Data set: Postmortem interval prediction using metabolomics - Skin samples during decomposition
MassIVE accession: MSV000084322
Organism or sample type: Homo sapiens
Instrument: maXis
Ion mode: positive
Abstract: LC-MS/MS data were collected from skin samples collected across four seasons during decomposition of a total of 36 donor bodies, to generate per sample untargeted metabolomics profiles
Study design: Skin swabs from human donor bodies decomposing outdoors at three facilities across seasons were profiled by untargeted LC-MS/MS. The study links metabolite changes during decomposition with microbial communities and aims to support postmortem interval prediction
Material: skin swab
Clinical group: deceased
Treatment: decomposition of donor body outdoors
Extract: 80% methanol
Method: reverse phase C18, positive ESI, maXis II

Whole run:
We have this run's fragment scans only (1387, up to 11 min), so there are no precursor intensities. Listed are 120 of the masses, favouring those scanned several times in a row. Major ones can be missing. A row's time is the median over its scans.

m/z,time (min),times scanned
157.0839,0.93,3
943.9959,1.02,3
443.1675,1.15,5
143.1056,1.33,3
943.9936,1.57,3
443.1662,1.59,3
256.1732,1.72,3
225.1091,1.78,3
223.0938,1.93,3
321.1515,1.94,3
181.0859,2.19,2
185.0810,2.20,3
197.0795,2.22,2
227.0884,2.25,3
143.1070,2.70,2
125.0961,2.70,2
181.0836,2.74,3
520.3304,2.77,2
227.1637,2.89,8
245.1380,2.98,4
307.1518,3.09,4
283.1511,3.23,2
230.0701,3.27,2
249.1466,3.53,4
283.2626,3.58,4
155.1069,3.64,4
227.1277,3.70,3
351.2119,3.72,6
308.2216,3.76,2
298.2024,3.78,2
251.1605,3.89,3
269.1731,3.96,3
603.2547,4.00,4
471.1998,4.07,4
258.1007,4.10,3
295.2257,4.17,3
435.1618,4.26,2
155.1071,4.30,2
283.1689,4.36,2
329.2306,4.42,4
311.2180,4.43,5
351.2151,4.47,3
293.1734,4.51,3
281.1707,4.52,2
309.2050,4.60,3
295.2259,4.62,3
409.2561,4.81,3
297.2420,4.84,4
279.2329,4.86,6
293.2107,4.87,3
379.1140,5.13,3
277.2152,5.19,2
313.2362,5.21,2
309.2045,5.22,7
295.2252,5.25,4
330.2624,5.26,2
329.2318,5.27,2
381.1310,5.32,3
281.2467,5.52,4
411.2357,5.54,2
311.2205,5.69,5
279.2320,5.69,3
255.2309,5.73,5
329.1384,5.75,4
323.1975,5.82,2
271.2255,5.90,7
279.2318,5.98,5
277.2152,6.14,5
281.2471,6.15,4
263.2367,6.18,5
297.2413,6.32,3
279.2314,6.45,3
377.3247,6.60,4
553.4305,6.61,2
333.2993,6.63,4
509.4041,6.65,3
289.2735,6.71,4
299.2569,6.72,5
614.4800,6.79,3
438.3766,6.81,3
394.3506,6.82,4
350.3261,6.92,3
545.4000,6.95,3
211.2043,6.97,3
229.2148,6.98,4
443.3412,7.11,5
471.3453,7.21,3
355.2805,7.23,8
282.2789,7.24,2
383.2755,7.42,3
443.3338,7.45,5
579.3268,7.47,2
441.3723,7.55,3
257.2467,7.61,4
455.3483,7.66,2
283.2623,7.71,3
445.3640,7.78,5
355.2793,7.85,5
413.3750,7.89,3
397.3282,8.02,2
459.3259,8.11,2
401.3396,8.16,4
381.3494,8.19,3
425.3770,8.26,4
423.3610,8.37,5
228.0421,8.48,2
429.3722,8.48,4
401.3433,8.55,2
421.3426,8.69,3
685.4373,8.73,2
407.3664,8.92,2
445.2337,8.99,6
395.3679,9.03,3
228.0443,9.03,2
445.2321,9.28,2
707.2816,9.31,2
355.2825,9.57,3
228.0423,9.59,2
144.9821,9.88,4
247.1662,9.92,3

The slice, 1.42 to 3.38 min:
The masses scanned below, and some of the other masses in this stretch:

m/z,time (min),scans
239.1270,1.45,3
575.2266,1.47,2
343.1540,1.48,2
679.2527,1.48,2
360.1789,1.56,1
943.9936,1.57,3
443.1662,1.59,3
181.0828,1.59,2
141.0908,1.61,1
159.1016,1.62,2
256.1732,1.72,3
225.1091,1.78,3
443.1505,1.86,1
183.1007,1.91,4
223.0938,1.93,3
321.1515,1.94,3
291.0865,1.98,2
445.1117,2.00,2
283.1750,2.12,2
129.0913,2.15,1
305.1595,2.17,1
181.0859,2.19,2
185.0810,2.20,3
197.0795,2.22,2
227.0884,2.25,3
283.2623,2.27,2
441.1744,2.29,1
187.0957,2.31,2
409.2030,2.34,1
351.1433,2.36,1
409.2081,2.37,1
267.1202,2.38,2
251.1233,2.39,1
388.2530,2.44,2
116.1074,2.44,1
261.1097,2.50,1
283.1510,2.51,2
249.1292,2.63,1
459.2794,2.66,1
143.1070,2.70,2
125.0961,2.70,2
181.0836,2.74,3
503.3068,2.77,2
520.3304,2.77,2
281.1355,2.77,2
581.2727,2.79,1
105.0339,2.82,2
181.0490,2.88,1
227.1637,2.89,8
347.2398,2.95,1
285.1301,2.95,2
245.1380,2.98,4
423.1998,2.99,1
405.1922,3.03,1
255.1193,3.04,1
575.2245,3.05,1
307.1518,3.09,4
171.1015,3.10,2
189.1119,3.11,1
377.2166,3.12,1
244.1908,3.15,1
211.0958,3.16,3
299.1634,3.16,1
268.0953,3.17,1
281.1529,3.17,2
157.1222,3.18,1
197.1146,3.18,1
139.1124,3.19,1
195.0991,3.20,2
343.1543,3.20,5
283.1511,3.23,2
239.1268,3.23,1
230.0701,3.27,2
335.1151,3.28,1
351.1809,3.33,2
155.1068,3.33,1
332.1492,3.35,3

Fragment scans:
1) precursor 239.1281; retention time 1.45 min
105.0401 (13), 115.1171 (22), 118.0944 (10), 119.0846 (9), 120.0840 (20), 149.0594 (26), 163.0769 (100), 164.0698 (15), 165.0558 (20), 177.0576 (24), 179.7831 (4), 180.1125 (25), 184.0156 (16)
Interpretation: C13H19O4+; most likely C13H18O4 as [M+H]+. No structure assigned. Class: Benzene and substituted derivatives. This scan alone may not settle the call.
Peak formulas, by exact mass: 119.0846: C9H11+ | 149.0594: C9H9O2+ loss of C4H10O2 | 163.0769: C10H11O2+ loss of C3H8O2 | 165.0558: C9H9O3+ loss of C4H10O

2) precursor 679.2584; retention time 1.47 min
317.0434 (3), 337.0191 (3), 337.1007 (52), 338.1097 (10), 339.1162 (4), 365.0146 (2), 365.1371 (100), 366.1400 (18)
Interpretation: Candidate ion formulas, none certain: C33H43O15+, score 0.48. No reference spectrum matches.

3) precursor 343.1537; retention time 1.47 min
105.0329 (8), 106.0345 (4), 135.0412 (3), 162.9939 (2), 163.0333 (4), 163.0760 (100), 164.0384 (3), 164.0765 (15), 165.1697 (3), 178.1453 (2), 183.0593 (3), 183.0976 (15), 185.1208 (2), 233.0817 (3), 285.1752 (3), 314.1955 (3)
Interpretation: Likely Di(propylene glycol) dibenzoate, CC(COCC(C)OC(=O)c1ccccc1)OC(=O)c1ccccc1 (C20H22O5, [M+H]+). This scan alone may not settle the call.
Peak formulas, by exact mass: 105.0329: C7H5O+ benzoyl | 163.0760: C10H11O2+
Candidates for C20H22O5 [M+H]+, with the chance of each: Di(propylene glycol) dibenzoate, CC(COCC(C)OC(=O)c1ccccc1)OC(=O)c1ccccc1 (0.76) | something else (0.24)

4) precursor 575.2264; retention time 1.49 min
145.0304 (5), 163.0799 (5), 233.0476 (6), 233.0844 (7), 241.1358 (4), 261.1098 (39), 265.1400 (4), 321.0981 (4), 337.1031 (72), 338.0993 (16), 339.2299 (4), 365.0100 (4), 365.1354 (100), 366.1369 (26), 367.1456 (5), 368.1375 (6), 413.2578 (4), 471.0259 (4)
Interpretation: C31H36NaO9+; most likely C31H36O9 as [M+Na]+. No structure assigned. This scan alone may not settle the call.
Peak formulas, by exact mass: 337.1031: C18H18NaO5+

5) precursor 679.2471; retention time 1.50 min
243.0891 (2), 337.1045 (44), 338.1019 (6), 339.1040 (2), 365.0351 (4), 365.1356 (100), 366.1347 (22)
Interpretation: Best ion formula, uncertain: C35H35N8O5S+. This scan alone may not settle the call.
Candidates for C35H34N8O5S [M+H]+, with the chance of each: [C-]#[N+]C(=Cc1cc2c(s1)-c1ccc(N(C)CCOC(=O)NCc3ccc(COc4nc(N)nc5nc[nH]c45)cc3)cc1C2(C)C)C(=O)OC (0.14) | COC(=O)C(C#N)=Cc1cc2c(s1)-c1ccc(N(C)CCOC(=O)NCc3ccc(COc4nc(N)nc5nc[nH]c45)cc3)cc1C2(C)C (0.07) | something else (0.79)

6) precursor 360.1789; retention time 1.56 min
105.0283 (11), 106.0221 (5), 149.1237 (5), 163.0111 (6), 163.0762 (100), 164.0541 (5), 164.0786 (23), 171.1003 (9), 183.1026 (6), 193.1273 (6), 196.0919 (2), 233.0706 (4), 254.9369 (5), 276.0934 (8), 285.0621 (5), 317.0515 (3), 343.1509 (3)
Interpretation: Likely Di(propylene glycol) dibenzoate, CC(COCC(C)OC(=O)c1ccccc1)OC(=O)c1ccccc1 or a close isomer (C20H22O5, [M+NH4]+). Class: Benzene and substituted derivatives.
Peak formulas, by exact mass: 163.0762: C10H11O2+ | 164.0541: C5H10NO5+ | 171.1003: C9H15O3+ | 183.1026: C10H15O3+
Candidates for C20H22O5 [M+NH4]+, with the chance of each: Di(propylene glycol) dibenzoate, CC(COCC(C)OC(=O)c1ccccc1)OC(=O)c1ccccc1 (0.48) | 2-(2-benzoyloxypropoxy)propyl benzoate, CC(COC(=O)c1ccccc1)OCC(C)OC(=O)c1ccccc1 (0.19) | 2-(1-benzoyloxypropan-2-yloxy)propyl benzoate, CC(COC(=O)c1ccccc1)OC(C)COC(=O)c1ccccc1 (0.09) | 3-(3-benzoyloxypropoxy)propyl benzoate, O=C(OCCCOCCCOC(=O)c1ccccc1)c1ccccc1 (0.06) | something else (0.18)

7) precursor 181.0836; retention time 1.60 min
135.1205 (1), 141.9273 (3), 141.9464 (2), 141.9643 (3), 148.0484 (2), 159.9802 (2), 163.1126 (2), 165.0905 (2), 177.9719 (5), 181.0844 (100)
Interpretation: Best ion formula, uncertain: C10H13O3+. This scan alone may not settle the call.

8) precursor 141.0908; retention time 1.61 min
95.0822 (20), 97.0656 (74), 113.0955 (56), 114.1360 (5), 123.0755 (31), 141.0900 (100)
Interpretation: C8H13O2+; most likely C8H12O2 as [M+H]+. No structure assigned.
Peak formulas, by exact mass: 97.0656: C6H9O+ loss of C2H4O | 113.0955: C7H13O+ loss of CO | 141.0900: C8H13O2+ (precursor)
Candidates for C8H12O2 [M+H]+, with the chance of each: 3-ethyl-2-hydroxy-4-methylcyclopent-2-en-1-one, CCC1=C(O)C(=O)CC1C (0.04) | 4-methyl-5-oxohept-3-enal, CCC(=O)C(C)=CCC=O (0.04) | 4,4,5-trimethylcyclopentane-1,3-dione, CC1C(=O)CC(=O)C1(C)C (0.03) | something else (0.89)

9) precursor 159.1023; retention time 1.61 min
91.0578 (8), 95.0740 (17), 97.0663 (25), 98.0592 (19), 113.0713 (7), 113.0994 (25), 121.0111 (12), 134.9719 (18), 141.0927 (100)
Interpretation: C8H15O3+; most likely C8H14O3 as [M+H]+. No structure assigned. This scan alone may not settle the call.
Peak formulas, by exact mass: 97.0663: C6H9O+ loss of C2H6O2 | 141.0927: C8H13O2+ loss of H2O

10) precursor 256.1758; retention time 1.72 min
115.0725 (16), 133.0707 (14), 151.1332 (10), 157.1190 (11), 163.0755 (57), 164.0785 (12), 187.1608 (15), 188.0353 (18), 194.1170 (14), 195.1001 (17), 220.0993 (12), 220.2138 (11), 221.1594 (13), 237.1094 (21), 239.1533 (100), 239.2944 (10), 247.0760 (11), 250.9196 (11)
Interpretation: Composition C10H26NO6+; not identified further. This scan alone may not settle the call. Much of the strong signal is not assigned to this ion.

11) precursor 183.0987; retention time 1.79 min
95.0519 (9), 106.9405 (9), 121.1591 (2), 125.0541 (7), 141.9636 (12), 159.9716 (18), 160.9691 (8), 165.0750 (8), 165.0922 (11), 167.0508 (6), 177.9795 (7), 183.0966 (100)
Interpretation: Reads as inorganic or metal-containing ion. This scan alone may not settle the call.

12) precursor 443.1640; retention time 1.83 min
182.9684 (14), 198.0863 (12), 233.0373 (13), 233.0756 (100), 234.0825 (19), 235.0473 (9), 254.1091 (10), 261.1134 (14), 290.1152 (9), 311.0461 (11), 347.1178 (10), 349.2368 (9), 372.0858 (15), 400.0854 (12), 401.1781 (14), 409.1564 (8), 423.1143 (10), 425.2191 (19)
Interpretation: Best ion formula, uncertain: C22H28NaO8+. This scan alone may not settle the call. Much of the strong signal is not assigned to this ion.

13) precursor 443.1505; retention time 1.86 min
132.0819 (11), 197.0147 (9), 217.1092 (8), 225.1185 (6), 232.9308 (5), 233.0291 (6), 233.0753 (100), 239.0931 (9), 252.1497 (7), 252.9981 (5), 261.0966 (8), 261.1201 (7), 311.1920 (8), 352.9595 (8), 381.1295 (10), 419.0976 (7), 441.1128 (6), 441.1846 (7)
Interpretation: Candidate ion formulas, none certain: C20H28KN4O3S+, score 0.69. If right, neutral C20H28N4O3S, [M+K]+. Assuming C20H28KN4O3S+: fragments: 381.1295 C18H22KN4O3+, 132.0819 C9H10N+. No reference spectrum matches.

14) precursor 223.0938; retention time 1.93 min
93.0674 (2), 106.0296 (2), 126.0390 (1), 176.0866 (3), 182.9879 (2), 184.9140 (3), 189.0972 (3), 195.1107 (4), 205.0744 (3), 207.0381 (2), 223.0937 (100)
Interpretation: Best ion formula, uncertain: C10H16NaO4+. This scan alone may not settle the call.

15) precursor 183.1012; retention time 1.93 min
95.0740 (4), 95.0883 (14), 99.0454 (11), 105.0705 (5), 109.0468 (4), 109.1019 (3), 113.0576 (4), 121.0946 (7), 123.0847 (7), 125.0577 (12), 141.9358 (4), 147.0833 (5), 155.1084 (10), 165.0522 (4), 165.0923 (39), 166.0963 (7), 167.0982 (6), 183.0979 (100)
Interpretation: Mass differences fit H2O to 165.0923. Fragments with one fitting formula: 109.1019 C8H13+, 105.0705 C8H9+. No formula scored well. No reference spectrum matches.

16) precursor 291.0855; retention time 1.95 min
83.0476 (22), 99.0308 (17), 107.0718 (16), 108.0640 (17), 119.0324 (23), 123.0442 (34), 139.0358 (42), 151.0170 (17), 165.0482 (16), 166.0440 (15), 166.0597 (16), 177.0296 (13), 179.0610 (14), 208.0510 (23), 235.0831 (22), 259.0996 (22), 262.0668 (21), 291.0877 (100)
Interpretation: Composition C15H15O6+; not identified further. This scan alone may not settle the call.

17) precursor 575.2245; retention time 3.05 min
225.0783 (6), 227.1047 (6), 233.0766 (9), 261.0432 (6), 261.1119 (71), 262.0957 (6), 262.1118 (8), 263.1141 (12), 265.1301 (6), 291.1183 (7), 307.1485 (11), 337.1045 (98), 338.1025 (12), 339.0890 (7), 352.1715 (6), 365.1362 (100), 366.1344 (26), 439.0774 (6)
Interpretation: C31H36NaO9+; most likely C31H36O9 as [M+Na]+. No structure assigned.
Peak formulas, by exact mass: 225.0783: C11H13O5+ | 233.0766: C11H14NaO4+ | 265.1301: C11H21O7+ | 339.0890: C19H15O6+

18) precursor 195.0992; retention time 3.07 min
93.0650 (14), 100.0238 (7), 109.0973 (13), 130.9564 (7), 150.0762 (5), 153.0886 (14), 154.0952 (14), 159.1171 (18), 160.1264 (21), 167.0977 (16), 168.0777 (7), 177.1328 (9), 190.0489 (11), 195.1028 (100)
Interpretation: Best ion formula, uncertain: C11H15O3+. This scan alone may not settle the call.

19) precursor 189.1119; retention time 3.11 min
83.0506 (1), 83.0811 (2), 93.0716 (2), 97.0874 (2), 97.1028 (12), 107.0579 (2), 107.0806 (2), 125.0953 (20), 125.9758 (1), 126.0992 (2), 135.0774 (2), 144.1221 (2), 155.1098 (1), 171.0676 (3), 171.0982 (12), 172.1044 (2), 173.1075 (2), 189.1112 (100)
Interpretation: [M+H]+ of C9H16O4; best candidate, uncertain: Azelaic acid, O=C(O)CCCCCCCC(=O)O. Class: Fatty Acyls.
Peak formulas, by exact mass: 83.0506: C5H7O+ | 93.0716: C7H9+ | 97.1028: C7H13+ loss of C2H4O4 | 125.0953: C8H13O+ loss of CH2O2 + H2O | 189.1112: C9H17O4+ (precursor)
Candidates for C9H16O4 [M+H]+, with the chance of each: Azelaic acid, O=C(O)CCCCCCCC(=O)O (0.66) | something else (0.34)

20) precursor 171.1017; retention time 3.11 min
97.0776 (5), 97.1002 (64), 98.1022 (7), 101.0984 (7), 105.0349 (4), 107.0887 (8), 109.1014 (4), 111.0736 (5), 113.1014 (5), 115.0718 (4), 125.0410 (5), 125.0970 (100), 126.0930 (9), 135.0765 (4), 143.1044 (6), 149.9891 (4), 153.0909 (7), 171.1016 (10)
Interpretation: Appears at about the same time as scan 19, and the two masses fit one molecule, C9H16O4, as [M+H]+ there and [M+H-H2O]+ here. That would make the ion C9H15O3+.
Peak formulas, by exact mass: 97.1002: C7H13+ loss of C2H2O3 | 109.1014: C8H13+ loss of CH2O3 | 125.0970: C8H13O+ loss of CH2O2 | 153.0909: C9H13O2+ loss of H2O | 171.1016: C9H15O3+ (precursor)
Candidates, with the chance of each: 3,3,6,6-tetramethyloxane-2,5-dione, CC1(C)CC(=O)C(C)(C)OC1=O as [M+H]+ (0.04) | 2,2-dimethyl-4-oxocyclohexane-1-carboxylic acid, CC1(C)CC(=O)CCC1C(=O)O as [M+H]+ (0.04) | Azelaic acid, O=C(O)CCCCCCCC(=O)O as [M+H-H2O]+ (0.03) | 1,2,2-trimethyl-3-oxocyclopentane-1-carboxylic acid, CC1(C)C(=O)CCC1(C)C(=O)O as [M+H]+ (0.03) | something else (0.86)

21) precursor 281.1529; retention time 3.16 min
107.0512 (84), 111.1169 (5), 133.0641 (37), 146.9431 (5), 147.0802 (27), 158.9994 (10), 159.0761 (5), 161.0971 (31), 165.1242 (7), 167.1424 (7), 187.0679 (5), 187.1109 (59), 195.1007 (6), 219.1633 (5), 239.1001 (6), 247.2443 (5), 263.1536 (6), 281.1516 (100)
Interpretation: Best ion formula, uncertain: C19H21O2+.
Peak formulas, by exact mass: 111.1169: C8H15+ | 133.0641: C9H9O+ | 147.0802: C10H11O+ | 161.0971: C11H13O+ | 187.1109: C13H15O+ loss of C6H6O | 281.1516: C19H21O2+ (precursor)

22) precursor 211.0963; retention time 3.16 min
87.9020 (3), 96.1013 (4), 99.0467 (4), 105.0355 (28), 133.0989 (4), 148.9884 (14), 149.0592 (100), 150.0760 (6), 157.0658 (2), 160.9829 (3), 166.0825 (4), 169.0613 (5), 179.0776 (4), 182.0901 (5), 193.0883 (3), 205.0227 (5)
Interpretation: Candidate ion formulas, none certain: C11H15O4+, score 0.17. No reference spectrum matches.

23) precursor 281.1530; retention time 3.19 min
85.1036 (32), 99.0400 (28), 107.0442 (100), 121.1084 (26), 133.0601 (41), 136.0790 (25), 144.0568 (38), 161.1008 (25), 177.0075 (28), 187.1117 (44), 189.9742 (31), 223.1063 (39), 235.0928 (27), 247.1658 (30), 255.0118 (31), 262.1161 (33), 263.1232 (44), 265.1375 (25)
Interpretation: Best ion formula, uncertain: C19H21O2+. This scan alone may not settle the call. Much of the strong signal is not assigned to this ion.

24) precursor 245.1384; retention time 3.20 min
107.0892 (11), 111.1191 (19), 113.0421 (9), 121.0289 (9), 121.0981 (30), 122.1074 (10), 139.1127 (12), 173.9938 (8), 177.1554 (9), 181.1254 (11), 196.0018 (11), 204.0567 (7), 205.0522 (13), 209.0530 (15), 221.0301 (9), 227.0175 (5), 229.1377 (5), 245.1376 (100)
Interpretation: Best ion formula, uncertain: C12H21O5+. This scan alone may not settle the call.

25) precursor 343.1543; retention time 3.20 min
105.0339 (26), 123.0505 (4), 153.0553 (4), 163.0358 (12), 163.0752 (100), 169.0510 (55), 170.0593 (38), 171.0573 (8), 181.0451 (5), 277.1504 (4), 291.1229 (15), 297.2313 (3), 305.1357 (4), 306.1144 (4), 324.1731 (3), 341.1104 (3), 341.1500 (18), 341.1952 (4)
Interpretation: Likely Di(propylene glycol) dibenzoate, CC(COCC(C)OC(=O)c1ccccc1)OC(=O)c1ccccc1 or a close isomer (C20H22O5, [M+H]+).
Peak formulas, by exact mass: 105.0339: C7H5O+ | 163.0752: C10H11O2+ | 169.0510: C8H9O4+ | 291.1229: C16H19O5+ loss of C4H4 | 305.1357: C17H21O5+ loss of C3H2
Candidates for C20H22O5 [M+H]+, with the chance of each: Di(propylene glycol) dibenzoate, CC(COCC(C)OC(=O)c1ccccc1)OC(=O)c1ccccc1 (0.43) | 2-(2-benzoyloxypropoxy)propyl benzoate, CC(COC(=O)c1ccccc1)OCC(C)OC(=O)c1ccccc1 (0.05) | 3-(3-benzoyloxypropoxy)propyl benzoate, O=C(OCCCOCCCOC(=O)c1ccccc1)c1ccccc1 (0.05) | something else (0.47)

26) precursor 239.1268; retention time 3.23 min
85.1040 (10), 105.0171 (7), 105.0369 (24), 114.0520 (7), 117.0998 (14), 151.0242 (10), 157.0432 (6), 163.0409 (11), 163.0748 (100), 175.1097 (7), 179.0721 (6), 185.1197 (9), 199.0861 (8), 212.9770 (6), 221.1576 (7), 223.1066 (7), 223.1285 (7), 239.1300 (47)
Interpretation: C13H19O4+; most likely C13H18O4 as [M+H]+. No structure assigned. Class: Benzene and substituted derivatives. This scan alone may not settle the call.
Peak formulas, by exact mass: 105.0171: C3H5O4+ | 163.0748: C10H11O2+ loss of C3H8O2 | 179.0721: C10H11O3+ loss of C3H8O | 239.1300: C13H19O4+ (precursor)

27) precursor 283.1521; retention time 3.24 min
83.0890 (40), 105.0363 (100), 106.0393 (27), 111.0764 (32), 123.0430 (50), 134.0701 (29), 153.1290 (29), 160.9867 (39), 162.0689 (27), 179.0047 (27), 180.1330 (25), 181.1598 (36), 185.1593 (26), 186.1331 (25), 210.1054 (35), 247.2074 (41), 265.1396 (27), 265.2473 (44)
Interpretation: Fragments with one fitting formula: 153.1290 C10H17O+. No formula scored well. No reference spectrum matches.

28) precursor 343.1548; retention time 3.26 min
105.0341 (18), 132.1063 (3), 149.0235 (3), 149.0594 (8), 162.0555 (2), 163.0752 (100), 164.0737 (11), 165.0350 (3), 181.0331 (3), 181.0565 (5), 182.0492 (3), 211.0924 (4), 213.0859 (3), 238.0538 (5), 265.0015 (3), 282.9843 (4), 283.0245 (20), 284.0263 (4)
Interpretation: [M+H]+ of C20H22O5; best candidate, uncertain: Di(propylene glycol) dibenzoate, CC(COCC(C)OC(=O)c1ccccc1)OC(=O)c1ccccc1.
Peak formulas, by exact mass: 105.0341: C7H5O+ | 149.0594: C9H9O2+ | 163.0752: C10H11O2+
Candidates for C20H22O5 [M+H]+, with the chance of each: Di(propylene glycol) dibenzoate, CC(COCC(C)OC(=O)c1ccccc1)OC(=O)c1ccccc1 (0.54) | 2-(2-benzoyloxypropoxy)propyl benzoate, CC(COC(=O)c1ccccc1)OCC(C)OC(=O)c1ccccc1 (0.08) | 3-(3-benzoyloxypropoxy)propyl benzoate, O=C(OCCCOCCCOC(=O)c1ccccc1)c1ccccc1 (0.07) | something else (0.31)

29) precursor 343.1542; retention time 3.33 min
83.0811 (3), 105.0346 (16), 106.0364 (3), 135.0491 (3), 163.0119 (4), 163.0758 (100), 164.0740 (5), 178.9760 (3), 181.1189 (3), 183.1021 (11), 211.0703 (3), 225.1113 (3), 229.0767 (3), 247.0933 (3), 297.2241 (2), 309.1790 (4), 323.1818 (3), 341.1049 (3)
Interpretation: [M+H]+ of C20H22O5; best candidate, uncertain: Di(propylene glycol) dibenzoate, CC(COCC(C)OC(=O)c1ccccc1)OC(=O)c1ccccc1. This scan alone may not settle the call.
Peak formulas, by exact mass: 105.0346: C7H5O+ | 163.0758: C10H11O2+ | 183.1021: C10H15O3+
Candidates for C20H22O5 [M+H]+, with the chance of each: Di(propylene glycol) dibenzoate, CC(COCC(C)OC(=O)c1ccccc1)OC(=O)c1ccccc1 (0.50) | 3-(3-benzoyloxypropoxy)propyl benzoate, O=C(OCCCOCCCOC(=O)c1ccccc1)c1ccccc1 (0.07) | 2-(2-benzoyloxypropoxy)propyl benzoate, CC(COC(=O)c1ccccc1)OCC(C)OC(=O)c1ccccc1 (0.06) | something else (0.37)

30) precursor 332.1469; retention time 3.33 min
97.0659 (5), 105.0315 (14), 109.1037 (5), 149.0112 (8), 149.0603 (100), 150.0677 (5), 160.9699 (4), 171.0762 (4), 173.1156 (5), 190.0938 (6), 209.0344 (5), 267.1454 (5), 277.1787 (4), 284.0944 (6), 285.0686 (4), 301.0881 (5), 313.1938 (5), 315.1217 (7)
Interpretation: Composition C18H22NO5+; not identified further. This scan alone may not settle the call.
Peak formulas, by exact mass: 97.0659: C6H9O+ | 149.0603: C9H9O2+ | 173.1156: C9H17O3+ | 284.0944: C16H14NO4+ | 315.1217: C18H19O5+ loss of NH3

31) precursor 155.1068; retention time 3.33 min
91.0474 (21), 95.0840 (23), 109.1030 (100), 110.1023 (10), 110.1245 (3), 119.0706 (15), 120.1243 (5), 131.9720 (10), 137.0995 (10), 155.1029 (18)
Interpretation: C9H15O2+; most likely C9H14O2 as [M+H]+. No structure assigned.
Peak formulas, by exact mass: 95.0840: C7H11+ loss of C2H4O2 | 109.1030: C8H13+ loss of CH2O2
Candidates for C9H14O2 [M+H]+, with the chance of each: 5-methyl-2-oxabicyclo[4.2.1]nonan-3-one, CC1CC(=O)OC2CCC1C2 (0.08) | 2,6-dimethylcyclohex-3-ene-1-carboxylic acid, CC1C=CCC(C)C1C(=O)O (0.05) | 1,5-dimethyl-6-oxabicyclo[3.2.1]octan-7-one, CC12CCCC(C)(C1)C(=O)O2 (0.05) | something else (0.82)

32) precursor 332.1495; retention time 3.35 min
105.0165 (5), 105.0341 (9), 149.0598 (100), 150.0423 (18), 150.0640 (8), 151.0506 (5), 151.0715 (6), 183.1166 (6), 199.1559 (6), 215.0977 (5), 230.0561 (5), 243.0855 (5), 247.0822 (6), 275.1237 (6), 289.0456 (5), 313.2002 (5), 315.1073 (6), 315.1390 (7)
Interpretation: Best ion formula, uncertain: C18H22NO5+.
Peak formulas, by exact mass: 105.0341: C7H5O+ | 149.0598: C9H9O2+ | 183.1166: C14H15+

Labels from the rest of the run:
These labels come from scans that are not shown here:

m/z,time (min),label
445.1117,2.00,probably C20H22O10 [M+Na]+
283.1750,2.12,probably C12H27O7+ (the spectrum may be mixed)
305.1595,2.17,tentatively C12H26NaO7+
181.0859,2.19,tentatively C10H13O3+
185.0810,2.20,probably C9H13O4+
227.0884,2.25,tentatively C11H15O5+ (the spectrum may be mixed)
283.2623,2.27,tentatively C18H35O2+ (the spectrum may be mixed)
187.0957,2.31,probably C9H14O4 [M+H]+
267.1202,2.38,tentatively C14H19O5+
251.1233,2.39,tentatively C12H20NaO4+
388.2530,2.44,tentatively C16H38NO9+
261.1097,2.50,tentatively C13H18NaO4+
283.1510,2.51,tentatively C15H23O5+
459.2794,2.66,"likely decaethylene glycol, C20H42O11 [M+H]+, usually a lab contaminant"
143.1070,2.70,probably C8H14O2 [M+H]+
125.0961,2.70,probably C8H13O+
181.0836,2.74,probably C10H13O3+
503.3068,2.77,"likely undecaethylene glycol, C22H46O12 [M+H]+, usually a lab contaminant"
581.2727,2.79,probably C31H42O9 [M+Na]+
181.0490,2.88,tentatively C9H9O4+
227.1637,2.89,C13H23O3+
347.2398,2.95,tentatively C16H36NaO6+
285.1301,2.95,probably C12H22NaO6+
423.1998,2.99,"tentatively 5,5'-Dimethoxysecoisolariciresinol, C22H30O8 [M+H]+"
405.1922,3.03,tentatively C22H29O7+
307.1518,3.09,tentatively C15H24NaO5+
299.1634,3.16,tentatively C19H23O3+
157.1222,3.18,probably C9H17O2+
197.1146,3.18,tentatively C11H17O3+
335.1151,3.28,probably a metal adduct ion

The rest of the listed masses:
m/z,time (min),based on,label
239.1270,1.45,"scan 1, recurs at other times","probably C13H18O4 [M+H]+ (perhaps background, or a peak's tail)"
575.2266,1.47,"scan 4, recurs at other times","probably C31H36O9 [M+Na]+ (perhaps background, or a peak's tail)"
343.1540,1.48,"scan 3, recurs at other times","likely Di(propylene glycol) dibenzoate, C20H22O5 [M+H]+, usually a lab contaminant (perhaps background, or a peak's tail)"
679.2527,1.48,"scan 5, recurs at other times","tentatively C35H35N8O5S+ (perhaps background, or a peak's tail)"
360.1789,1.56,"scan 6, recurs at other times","likely Di(propylene glycol) dibenzoate or an isomer, C20H22O5 [M+NH4]+, usually a lab contaminant (perhaps background, or a peak's tail)"
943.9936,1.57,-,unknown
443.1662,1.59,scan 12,tentatively C22H28NaO8+ (the spectrum may be mixed)
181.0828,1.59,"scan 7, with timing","tentatively C10H13O3+, though it may just be [M+Na]+ of the molecule that gives 159.1016 (C8H14O3)"
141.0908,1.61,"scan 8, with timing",probably [M+H-H2O]+ of the molecule that gives 159.1016 (C8H14O3)
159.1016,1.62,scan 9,probably C8H14O3 [M+H]+
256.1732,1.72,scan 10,probably C10H26NO6+ (the spectrum may be mixed)
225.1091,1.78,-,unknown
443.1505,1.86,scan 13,unknown
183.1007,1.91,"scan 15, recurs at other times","unknown (perhaps background, or a peak's tail)"
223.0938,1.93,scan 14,tentatively C10H16NaO4+
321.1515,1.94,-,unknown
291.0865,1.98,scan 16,probably C15H15O6+
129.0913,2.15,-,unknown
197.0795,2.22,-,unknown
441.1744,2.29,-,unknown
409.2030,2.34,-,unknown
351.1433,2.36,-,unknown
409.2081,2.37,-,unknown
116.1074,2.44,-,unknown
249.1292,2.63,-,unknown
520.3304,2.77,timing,"probably [M+NH4]+ of the molecule that gives 503.3068 (likely undecaethylene glycol), usually a lab contaminant"
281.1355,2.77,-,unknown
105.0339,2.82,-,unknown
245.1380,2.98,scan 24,tentatively C12H21O5+
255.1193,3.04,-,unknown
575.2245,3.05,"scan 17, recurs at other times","probably C31H36O9 [M+Na]+ (perhaps background, or a peak's tail)"
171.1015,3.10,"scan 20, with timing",probably [M+H-H2O]+ of the molecule that gives 189.1119 (tentatively Azelaic acid)
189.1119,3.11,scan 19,"tentatively Azelaic acid, C9H16O4 [M+H]+"
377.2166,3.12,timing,probably [2M+H]+ of the molecule that gives 189.1119 (tentatively Azelaic acid)
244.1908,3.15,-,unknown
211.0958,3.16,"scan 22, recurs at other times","unknown (perhaps background, or a peak's tail)"
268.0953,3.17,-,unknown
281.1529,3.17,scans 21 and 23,tentatively C19H21O2+
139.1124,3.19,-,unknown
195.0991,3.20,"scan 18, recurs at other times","tentatively C11H15O3+ (perhaps background, or a peak's tail)"
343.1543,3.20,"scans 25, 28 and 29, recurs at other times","likely Di(propylene glycol) dibenzoate or an isomer, C20H22O5 [M+H]+, usually a lab contaminant (perhaps background, or a peak's tail)"
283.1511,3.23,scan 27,unknown
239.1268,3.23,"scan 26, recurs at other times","probably C13H18O4 [M+H]+ (perhaps background, or a peak's tail)"
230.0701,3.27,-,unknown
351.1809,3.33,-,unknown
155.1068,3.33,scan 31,probably C9H14O2 [M+H]+
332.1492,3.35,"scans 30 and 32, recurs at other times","probably C18H22NO5+ (perhaps background, or a peak's tail)"

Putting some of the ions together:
- At 1.62 min, 2 masses probably come from one molecule, C8H14O3: 159.1016 [M+H]+ and 141.0908 [M+H-H2O]+.
- At 2.77 min, 2 masses probably come from one molecule, likely undecaethylene glycol (C22H46O12), usually a lab contaminant: 503.3068 [M+H]+ and 520.3304 [M+NH4]+.
- At 3.11 min, 3 masses probably come from one molecule, tentatively Azelaic acid (C9H16O4): 189.1119 [M+H]+, 171.1015 [M+H-H2O]+ and 377.2166 [2M+H]+.